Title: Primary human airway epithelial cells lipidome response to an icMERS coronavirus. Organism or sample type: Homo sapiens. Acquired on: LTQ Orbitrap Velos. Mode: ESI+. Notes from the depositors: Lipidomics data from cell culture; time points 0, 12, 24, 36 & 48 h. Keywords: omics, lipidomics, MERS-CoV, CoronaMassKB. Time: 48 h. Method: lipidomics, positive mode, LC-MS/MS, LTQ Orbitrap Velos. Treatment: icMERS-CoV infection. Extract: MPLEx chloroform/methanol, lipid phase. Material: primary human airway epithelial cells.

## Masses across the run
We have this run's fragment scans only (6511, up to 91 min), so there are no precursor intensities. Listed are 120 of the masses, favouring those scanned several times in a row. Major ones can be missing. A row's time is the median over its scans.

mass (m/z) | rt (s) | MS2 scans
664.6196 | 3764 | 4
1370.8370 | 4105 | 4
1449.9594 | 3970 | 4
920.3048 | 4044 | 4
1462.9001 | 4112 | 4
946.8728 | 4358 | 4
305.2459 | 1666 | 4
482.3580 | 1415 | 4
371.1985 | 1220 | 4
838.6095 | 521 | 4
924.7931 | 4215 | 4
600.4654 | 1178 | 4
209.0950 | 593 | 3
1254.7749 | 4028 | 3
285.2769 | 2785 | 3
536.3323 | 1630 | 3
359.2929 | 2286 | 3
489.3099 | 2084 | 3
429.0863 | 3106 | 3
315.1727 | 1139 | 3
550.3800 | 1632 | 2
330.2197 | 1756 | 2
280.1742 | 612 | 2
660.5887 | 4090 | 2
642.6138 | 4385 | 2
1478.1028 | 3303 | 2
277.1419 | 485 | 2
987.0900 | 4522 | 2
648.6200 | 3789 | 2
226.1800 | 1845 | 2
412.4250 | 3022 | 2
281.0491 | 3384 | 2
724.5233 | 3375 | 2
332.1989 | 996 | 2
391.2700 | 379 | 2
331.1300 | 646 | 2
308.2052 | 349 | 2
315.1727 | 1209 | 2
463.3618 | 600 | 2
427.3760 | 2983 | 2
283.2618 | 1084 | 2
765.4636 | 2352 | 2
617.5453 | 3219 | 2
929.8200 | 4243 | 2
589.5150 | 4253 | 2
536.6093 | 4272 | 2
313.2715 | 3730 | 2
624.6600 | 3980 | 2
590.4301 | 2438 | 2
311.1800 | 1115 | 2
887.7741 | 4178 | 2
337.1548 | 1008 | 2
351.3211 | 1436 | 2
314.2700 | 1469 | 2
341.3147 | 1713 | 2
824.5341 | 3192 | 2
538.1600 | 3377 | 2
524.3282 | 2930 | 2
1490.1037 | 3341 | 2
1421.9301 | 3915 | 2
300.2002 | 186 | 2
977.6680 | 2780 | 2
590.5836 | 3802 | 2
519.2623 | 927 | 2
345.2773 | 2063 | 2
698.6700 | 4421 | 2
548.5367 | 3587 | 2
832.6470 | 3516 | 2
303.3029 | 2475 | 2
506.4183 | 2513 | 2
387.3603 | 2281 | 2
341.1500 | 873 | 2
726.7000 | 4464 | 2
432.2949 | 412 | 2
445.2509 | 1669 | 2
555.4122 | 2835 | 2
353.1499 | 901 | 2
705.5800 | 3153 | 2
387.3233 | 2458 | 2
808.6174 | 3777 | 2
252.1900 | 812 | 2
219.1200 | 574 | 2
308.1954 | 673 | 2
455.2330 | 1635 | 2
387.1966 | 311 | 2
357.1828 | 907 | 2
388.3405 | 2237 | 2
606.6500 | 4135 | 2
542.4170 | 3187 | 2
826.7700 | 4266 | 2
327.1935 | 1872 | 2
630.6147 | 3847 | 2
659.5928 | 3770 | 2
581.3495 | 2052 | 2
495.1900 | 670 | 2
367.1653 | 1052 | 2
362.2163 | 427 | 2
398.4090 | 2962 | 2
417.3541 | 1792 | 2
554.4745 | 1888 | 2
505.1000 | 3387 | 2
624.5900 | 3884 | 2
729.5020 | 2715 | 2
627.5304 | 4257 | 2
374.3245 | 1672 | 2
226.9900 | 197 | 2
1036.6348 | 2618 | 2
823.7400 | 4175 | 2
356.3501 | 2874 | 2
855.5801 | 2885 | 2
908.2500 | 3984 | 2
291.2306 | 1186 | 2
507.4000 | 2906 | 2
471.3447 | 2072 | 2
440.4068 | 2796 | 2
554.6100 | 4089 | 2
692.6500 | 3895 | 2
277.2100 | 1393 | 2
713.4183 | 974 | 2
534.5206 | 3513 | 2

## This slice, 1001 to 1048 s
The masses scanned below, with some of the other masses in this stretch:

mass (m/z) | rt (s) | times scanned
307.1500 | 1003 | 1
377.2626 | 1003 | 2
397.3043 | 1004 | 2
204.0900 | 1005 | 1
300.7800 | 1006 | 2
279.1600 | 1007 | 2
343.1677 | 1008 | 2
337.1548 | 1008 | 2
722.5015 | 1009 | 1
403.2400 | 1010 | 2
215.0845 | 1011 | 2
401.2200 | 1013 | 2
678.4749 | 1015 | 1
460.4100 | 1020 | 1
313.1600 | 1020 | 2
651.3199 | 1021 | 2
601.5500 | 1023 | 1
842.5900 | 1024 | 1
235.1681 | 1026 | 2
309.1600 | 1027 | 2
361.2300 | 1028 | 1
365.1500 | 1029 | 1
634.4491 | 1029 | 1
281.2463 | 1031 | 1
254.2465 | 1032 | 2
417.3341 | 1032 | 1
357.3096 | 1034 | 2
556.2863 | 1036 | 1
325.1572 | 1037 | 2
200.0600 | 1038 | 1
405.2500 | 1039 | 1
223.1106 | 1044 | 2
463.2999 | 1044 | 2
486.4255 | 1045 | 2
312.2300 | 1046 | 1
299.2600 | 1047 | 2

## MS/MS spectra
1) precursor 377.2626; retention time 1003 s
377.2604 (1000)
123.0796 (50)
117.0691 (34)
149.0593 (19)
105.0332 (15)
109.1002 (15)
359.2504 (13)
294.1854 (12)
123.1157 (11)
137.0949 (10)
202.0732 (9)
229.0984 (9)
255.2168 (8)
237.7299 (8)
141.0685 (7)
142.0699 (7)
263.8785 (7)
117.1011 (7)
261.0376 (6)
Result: Ion C18H37N2O6+; neutral C18H36N2O6, RDBE 2; structure open.
Peak formulas, by exact mass:
- 377.2604: C18H37N2O6+ precursor
- 359.2504: C18H35N2O5+ (loss of H2O)
- 149.0593: C9H9O2+
- 141.0685: C11H9+
- 137.0949: C9H13O+
- 123.1157: C9H15+
- 123.0796: C8H11O+
- 117.1011: C5H13N2O+
- 117.0691: C9H9+
- 109.1002: C8H13+
- 105.0332: C7H5O+

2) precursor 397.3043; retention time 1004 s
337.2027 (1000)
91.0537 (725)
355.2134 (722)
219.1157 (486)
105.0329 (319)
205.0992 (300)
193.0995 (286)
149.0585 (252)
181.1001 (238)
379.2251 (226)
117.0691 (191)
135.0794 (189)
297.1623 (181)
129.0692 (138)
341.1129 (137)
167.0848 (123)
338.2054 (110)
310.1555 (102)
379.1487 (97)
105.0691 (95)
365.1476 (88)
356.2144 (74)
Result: Small ions: 129.0692 C10H9+, 117.0691 C9H9+, 105.0691 C8H9+, 91.0537 C7H7+. No confident formula. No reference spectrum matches.

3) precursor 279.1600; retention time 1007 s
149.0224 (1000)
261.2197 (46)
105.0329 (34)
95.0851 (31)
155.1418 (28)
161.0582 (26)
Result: Candidate ion formulas, none certain: C13H27O4S+ 0.48. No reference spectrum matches.

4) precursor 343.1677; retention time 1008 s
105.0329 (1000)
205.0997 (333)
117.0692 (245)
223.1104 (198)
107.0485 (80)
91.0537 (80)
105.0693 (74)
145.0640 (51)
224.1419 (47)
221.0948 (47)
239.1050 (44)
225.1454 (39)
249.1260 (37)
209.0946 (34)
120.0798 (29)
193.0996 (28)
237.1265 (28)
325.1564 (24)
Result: Best ion formula, uncertain: C24H23O2+.
Peak formulas, by exact mass:
- 239.1050: C16H15O2+ (loss of C8H8)
- 223.1104: C16H15O+ (loss of C8H8O)
- 221.0948: C16H13O+ (loss of C8H10O)
- 205.0997: C16H13+ (loss of C8H10O2)
- 145.0640: C10H9O+ (loss of C14H14O)
- 117.0692: C9H9+
- 107.0485: C7H7O+
- 105.0693: C8H9+
- 105.0329: C7H5O+
- 91.0537: C7H7+

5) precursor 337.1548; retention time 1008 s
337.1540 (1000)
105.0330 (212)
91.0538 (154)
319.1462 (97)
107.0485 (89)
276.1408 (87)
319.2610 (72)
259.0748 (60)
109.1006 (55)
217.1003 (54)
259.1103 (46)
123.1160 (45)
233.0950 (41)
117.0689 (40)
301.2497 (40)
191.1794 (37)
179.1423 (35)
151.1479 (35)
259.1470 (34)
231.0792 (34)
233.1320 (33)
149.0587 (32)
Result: Small ions: 151.1479 C11H19+, 123.1160 C9H15+, 117.0689 C9H9+, 109.1006 C8H13+, 91.0538 C7H7+. Candidate ion formulas, none certain: C17H25N2O3S+ 0.21. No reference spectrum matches.

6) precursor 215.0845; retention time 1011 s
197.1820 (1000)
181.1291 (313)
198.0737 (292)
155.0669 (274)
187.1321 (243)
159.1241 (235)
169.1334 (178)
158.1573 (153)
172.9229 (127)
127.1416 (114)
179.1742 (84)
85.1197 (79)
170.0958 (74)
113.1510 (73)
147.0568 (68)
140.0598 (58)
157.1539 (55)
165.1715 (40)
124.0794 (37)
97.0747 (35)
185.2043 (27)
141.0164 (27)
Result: No confident formula. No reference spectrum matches.

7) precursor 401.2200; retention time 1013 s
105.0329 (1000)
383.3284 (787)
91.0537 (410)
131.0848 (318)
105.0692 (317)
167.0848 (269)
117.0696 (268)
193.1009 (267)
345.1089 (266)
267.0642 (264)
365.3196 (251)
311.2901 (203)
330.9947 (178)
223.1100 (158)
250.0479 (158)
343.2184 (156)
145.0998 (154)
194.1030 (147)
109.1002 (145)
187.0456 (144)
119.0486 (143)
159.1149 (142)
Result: Best ion formula, uncertain: C26H29N2O2+.
Peak formulas, by exact mass:
- 223.1100: C16H15O+ (loss of C10H14N2O)
- 194.1030: C10H14N2O2+•
- 193.1009: C15H13+
- 167.0848: C13H11+
- 145.0998: C11H13+
- 131.0848: C10H11+
- 119.0486: C8H7O+
- 117.0696: C9H9+
- 109.1002: C8H13+
- 105.0692: C8H9+
- 105.0329: C7H5O+
- 91.0537: C7H7+

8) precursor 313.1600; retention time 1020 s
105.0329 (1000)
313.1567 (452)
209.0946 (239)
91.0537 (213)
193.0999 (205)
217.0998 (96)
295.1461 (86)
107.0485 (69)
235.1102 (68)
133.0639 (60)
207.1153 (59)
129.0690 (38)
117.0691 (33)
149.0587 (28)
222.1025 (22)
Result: Formula only (level 4): ion C20H25OS+; adduct uncertain.
Peak formulas, by exact mass:
- 313.1567: C20H25OS+ precursor
- 235.1102: C17H15O+
- 217.0998: C17H13+
- 209.0946: C15H13O+ (loss of C5H12S)
- 207.1153: C16H15+ (loss of C4H10OS)
- 193.0999: C15H13+ (loss of C5H12OS)
- 133.0639: C9H9O+ (loss of C11H16S)
- 107.0485: C7H7O+
- 105.0329: C7H5O+
- 91.0537: C7H7+

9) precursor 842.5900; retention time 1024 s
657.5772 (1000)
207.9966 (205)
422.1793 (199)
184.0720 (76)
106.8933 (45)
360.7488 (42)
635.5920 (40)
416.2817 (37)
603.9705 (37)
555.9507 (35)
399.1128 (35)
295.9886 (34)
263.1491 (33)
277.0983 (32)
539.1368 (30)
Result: Lipid: PS 40:3 (C46H84NO10P, [M+H]+).
Peak formulas, by exact mass:
- 657.5772: C43H77O4+ (loss of C3H8NO6P)
- 635.5920: C41H79O4+

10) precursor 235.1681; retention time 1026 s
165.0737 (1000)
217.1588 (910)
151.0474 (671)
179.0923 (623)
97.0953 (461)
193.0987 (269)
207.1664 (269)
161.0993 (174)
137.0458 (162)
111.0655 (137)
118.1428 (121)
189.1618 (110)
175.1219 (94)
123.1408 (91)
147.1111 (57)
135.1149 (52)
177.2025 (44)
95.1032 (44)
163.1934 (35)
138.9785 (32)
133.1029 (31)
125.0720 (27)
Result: Best ion formula, uncertain: C15H23O2+. Some main peaks are unassigned, so the spectrum may be mixed.

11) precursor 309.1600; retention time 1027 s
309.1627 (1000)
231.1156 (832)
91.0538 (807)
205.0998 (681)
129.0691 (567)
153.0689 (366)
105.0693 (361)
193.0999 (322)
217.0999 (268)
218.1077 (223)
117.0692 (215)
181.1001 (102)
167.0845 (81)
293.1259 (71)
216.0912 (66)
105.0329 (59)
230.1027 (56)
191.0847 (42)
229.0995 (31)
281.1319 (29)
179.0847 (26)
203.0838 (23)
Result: The ion is C24H21+.
Peak formulas, by exact mass:
- 309.1627: C24H21+ precursor
- 231.1156: C18H15+ (loss of C6H6)
- 218.1077: C17H14+•
- 217.0999: C17H13+ (loss of C7H8)
- 205.0998: C16H13+ (loss of C8H8)
- 193.0999: C15H13+ (loss of C9H8)
- 191.0847: C15H11+ (loss of C9H10)
- 181.1001: C14H13+ (loss of C10H8)
- 167.0845: C13H11+ (loss of C11H10)
- 153.0689: C12H9+ (loss of C12H12)
- 129.0691: C10H9+ (loss of C14H12)
- 117.0692: C9H9+ (loss of C15H12)
- 105.0693: C8H9+
- 91.0538: C7H7+

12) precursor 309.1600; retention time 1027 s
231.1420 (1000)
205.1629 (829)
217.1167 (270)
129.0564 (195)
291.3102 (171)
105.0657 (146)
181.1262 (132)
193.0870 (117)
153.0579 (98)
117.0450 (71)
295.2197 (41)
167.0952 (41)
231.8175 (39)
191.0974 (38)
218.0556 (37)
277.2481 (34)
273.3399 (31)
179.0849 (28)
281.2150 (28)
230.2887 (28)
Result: The ion is C24H21+. A better scan would help confirm this. Some main peaks are unassigned, so the spectrum may be mixed.

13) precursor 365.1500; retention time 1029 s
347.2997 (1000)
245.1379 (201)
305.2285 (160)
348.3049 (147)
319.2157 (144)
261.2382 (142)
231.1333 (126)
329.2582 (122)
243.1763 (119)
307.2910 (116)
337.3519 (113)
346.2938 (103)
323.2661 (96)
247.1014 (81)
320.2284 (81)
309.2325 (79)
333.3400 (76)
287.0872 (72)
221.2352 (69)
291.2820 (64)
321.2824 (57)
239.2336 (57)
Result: Best ion formula, uncertain: C24H22NaO2+. Another ion of the same compound would help confirm this.

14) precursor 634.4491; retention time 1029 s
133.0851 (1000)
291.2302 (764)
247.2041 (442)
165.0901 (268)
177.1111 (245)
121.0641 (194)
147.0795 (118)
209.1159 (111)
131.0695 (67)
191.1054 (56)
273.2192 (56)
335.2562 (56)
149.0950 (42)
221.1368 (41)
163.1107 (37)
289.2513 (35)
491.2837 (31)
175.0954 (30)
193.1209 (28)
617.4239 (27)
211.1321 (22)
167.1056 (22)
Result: [M+NH4]+ of C33H60O10: Nonoxynol-9, CCCCCCCCCc1ccc(OCCOCCOCCOCCOCCOCCOCCOCCOCCO)cc1, or an isomer much like it.
Possible structures for C33H60O10 [M+NH4]+ (probability):
- 33% Nonoxynol-9, CCCCCCCCCc1ccc(OCCOCCOCCOCCOCCOCCOCCOCCOCCO)cc1
- 6% CCC(C)CC(C)(CC)c1ccc(OCCOCCOCCOCCOCCOCCOCCOCCOCCO)cc1
- 5% CCC(C)CCC(CC)c1ccc(OCCOCCOCCOCCOCCOCCOCCOCCOCCO)cc1
- 4% CCCCCCC(C)(C)c1ccc(OCCOCCOCCOCCOCCOCCOCCOCCOCCO)cc1
- 52% something else
Peak formulas, by exact mass:
- 335.2562: C21H35O3+
- 291.2302: C19H31O2+
- 273.2192: C19H29O+
- 247.2041: C17H27O+
- 221.1368: C10H21O5+
- 209.1159: C12H17O3+
- 191.1054: C12H15O2+
- 177.1111: C8H17O4+
- 165.0901: C10H13O2+
- 149.0950: C10H13O+
- 147.0795: C10H11O+
- 133.0851: C6H13O3+
- 131.0695: C6H11O3+
- 121.0641: C8H9O+

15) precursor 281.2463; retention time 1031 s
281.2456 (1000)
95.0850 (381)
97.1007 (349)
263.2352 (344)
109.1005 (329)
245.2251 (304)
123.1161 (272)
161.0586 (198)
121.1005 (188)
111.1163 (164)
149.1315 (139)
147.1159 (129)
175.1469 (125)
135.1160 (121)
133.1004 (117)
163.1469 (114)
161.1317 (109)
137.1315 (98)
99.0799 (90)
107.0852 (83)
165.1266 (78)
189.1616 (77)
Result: The ion is C18H33O2+.
Peak formulas, by exact mass:
- 281.2456: C18H33O2+ precursor
- 263.2352: C18H31O+ (loss of H2O)
- 245.2251: C18H29+ (loss of 2 H2O)
- 165.1266: C11H17O+ (loss of C7H16O)
- 163.1469: C12H19+ (loss of C6H14O2)
- 149.1315: C11H17+ (loss of C7H16O2)
- 147.1159: C11H15+
- 137.1315: C10H17+ (loss of C8H16O2)
- 135.1160: C10H15+ (loss of C8H18O2)
- 133.1004: C10H13+
- 123.1161: C9H15+ (loss of C9H18O2)
- 121.1005: C9H13+ (loss of C9H20O2)
- 111.1163: C8H15+ (loss of C10H18O2)
- 109.1005: C8H13+ (loss of C10H20O2)
- 107.0852: C8H11+ (loss of C10H22O2)
- 99.0799: C6H11O+ (loss of C12H22O)
- 97.1007: C7H13+ (loss of C11H20O2)
- 95.0850: C7H11+ (loss of C11H22O2)

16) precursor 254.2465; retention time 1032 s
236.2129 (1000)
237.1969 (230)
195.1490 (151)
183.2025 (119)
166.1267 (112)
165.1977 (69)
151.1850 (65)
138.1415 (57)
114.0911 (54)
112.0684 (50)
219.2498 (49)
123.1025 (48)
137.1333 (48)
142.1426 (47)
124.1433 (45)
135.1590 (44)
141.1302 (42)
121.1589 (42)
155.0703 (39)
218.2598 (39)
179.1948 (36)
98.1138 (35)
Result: Best ion formula, uncertain: C16H32NO+.
Peak formulas, by exact mass:
- 114.0911: C6H12NO+ (loss of C10H20)

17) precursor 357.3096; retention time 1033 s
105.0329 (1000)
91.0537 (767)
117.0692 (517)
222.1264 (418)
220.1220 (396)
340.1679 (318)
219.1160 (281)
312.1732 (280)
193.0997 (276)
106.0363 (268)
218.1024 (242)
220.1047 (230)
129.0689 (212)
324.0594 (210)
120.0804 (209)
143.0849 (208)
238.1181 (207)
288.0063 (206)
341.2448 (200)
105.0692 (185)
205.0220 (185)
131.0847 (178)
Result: Best ion formula, uncertain: C20H41N2O3+. The call may need more than this one scan.

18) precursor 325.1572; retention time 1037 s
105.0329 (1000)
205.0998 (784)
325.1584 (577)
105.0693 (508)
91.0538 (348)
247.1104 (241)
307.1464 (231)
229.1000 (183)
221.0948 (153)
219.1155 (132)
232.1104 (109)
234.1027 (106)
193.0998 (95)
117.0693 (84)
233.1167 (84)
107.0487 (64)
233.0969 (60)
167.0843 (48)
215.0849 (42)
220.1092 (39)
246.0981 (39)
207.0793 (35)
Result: The ion is C24H21O+.
Peak formulas, by exact mass:
- 325.1584: C24H21O+ precursor
- 307.1464: C24H19+ (loss of H2O)
- 247.1104: C18H15O+ (loss of C6H6)
- 234.1027: C17H14O+•
- 229.1000: C18H13+ (loss of C6H8O)
- 221.0948: C16H13O+ (loss of C8H8)
- 219.1155: C17H15+ (loss of C7H6O)
- 215.0849: C17H11+ (loss of C7H10O)
- 205.0998: C16H13+ (loss of C8H8O)
- 193.0998: C15H13+ (loss of C9H8O)
- 167.0843: C13H11+ (loss of C11H10O)
- 117.0693: C9H9+
- 107.0487: C7H7O+
- 105.0693: C8H9+
- 105.0329: C7H5O+
- 91.0538: C7H7+

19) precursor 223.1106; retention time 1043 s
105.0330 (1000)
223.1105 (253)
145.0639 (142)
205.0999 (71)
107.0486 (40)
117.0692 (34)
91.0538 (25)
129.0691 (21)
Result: Ion C16H15O+, likely [M+H]+ of C16H14O; structure open.
Peak formulas, by exact mass:
- 223.1105: C16H15O+ precursor
- 205.0999: C16H13+ (loss of H2O)
- 145.0639: C10H9O+ (loss of C6H6)
- 105.0330: C7H5O+ (loss of C9H10)

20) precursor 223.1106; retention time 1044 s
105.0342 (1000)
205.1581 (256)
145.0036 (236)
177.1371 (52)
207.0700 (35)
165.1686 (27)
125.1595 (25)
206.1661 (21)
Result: The ion is C16H15O+. A better scan would help confirm this.

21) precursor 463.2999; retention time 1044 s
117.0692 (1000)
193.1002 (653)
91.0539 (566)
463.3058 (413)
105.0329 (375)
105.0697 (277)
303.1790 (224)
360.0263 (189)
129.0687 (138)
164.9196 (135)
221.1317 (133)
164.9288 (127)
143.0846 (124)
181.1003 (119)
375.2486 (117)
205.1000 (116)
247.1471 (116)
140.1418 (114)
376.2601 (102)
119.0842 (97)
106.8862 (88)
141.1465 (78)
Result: Small ions: 143.0846 C11H11+, 140.1418 C9H18N+, 129.0687 C10H9+, 119.0842 C9H11+, 117.0692 C9H9+, 105.0697 C8H9+, 91.0539 C7H7+. Candidate ion formulas, none certain: C22H43N2O8+ 0.08. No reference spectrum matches.

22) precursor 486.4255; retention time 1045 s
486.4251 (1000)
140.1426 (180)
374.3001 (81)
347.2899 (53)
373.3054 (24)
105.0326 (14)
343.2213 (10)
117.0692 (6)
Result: Best ion formula, uncertain: C28H52N7+.
Possible structures for C28H51N7 [M+H]+ (probability):
- 34% CCCCCCCCN(c1nc(N2CCCC2)nc(N2CCCC2)n1)C1CC(C)(C)NC(C)(C)C1
- 66% something else
Peak formulas, by exact mass:
- 486.4251: C28H52N7+ precursor
- 374.3001: C20H36N7+ (loss of C8H16)
- 373.3054: C21H37N6+ (loss of C7H15N)
- 347.2899: C19H35N6+ (loss of C9H17N)
- 140.1426: C9H18N+

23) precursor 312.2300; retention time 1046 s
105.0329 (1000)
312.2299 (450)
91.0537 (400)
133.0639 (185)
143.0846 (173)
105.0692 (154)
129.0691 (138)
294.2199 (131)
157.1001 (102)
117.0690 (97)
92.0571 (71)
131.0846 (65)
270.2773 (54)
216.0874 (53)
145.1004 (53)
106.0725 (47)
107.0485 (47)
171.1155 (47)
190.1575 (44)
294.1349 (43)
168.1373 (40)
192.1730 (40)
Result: Ion C21H30NO+, likely [M+H]+ of C21H29NO; structure open.
Peak formulas, by exact mass:
- 312.2299: C21H30NO+ precursor
- 294.2199: C21H28N+ (loss of H2O)
- 190.1575: C13H20N+ (loss of C8H10O)
- 171.1155: C13H15+ (loss of C8H15NO)
- 157.1001: C12H13+ (loss of C9H17NO)
- 145.1004: C11H13+ (loss of C10H17NO)
- 143.0846: C11H11+ (loss of C10H19NO)
- 133.0639: C9H9O+ (loss of C12H21N)
- 131.0846: C10H11+ (loss of C11H19NO)
- 129.0691: C10H9+ (loss of C11H21NO)
- 117.0690: C9H9+ (loss of C12H21NO)
- 107.0485: C7H7O+
- 105.0692: C8H9+
- 105.0329: C7H5O+
- 91.0537: C7H7+

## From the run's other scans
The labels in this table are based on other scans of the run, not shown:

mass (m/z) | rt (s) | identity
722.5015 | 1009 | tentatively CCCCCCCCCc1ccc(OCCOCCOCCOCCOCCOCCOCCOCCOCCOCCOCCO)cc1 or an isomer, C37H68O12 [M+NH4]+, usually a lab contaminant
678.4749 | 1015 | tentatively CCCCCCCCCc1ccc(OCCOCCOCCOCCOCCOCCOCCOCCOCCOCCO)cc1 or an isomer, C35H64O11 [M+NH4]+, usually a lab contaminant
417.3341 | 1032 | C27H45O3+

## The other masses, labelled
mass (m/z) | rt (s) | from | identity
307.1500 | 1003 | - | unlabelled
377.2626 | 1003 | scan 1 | C18H37N2O6+
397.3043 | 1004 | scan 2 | unlabelled
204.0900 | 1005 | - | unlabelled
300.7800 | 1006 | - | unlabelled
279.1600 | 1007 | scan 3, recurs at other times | unlabelled (perhaps background, or a peak's tail)
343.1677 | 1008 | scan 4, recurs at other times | tentatively C24H23O2+ (perhaps background, or a peak's tail)
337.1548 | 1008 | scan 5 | unlabelled
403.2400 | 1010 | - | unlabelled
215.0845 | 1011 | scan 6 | unlabelled
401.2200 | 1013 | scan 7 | tentatively C26H29N2O2+
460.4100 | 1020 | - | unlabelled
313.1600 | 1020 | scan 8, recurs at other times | C20H25OS+ (perhaps background, or a peak's tail)
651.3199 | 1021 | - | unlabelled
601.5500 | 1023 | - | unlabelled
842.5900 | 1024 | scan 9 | PS 40:3, C46H84NO10P [M+H]+
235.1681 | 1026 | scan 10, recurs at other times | tentatively C15H23O2+ (the spectrum may be mixed) (perhaps background, or a peak's tail)
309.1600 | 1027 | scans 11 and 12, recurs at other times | C24H21+ (perhaps background, or a peak's tail)
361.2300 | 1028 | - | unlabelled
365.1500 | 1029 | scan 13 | tentatively C24H22NaO2+
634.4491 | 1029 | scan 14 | Nonoxynol-9 or an isomer, C33H60O10 [M+NH4]+, usually a lab contaminant
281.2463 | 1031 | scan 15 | C18H33O2+
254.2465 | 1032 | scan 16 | tentatively C16H32NO+
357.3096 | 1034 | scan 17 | tentatively C20H41N2O3+
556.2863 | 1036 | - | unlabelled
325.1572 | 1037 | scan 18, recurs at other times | C24H21O+ (perhaps background, or a peak's tail)
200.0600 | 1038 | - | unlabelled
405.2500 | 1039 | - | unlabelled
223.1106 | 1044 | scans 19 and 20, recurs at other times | probably C16H14O [M+H]+ (perhaps background, or a peak's tail)
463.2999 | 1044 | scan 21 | unlabelled
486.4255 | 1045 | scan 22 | tentatively C28H52N7+
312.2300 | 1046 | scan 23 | probably C21H29NO [M+H]+
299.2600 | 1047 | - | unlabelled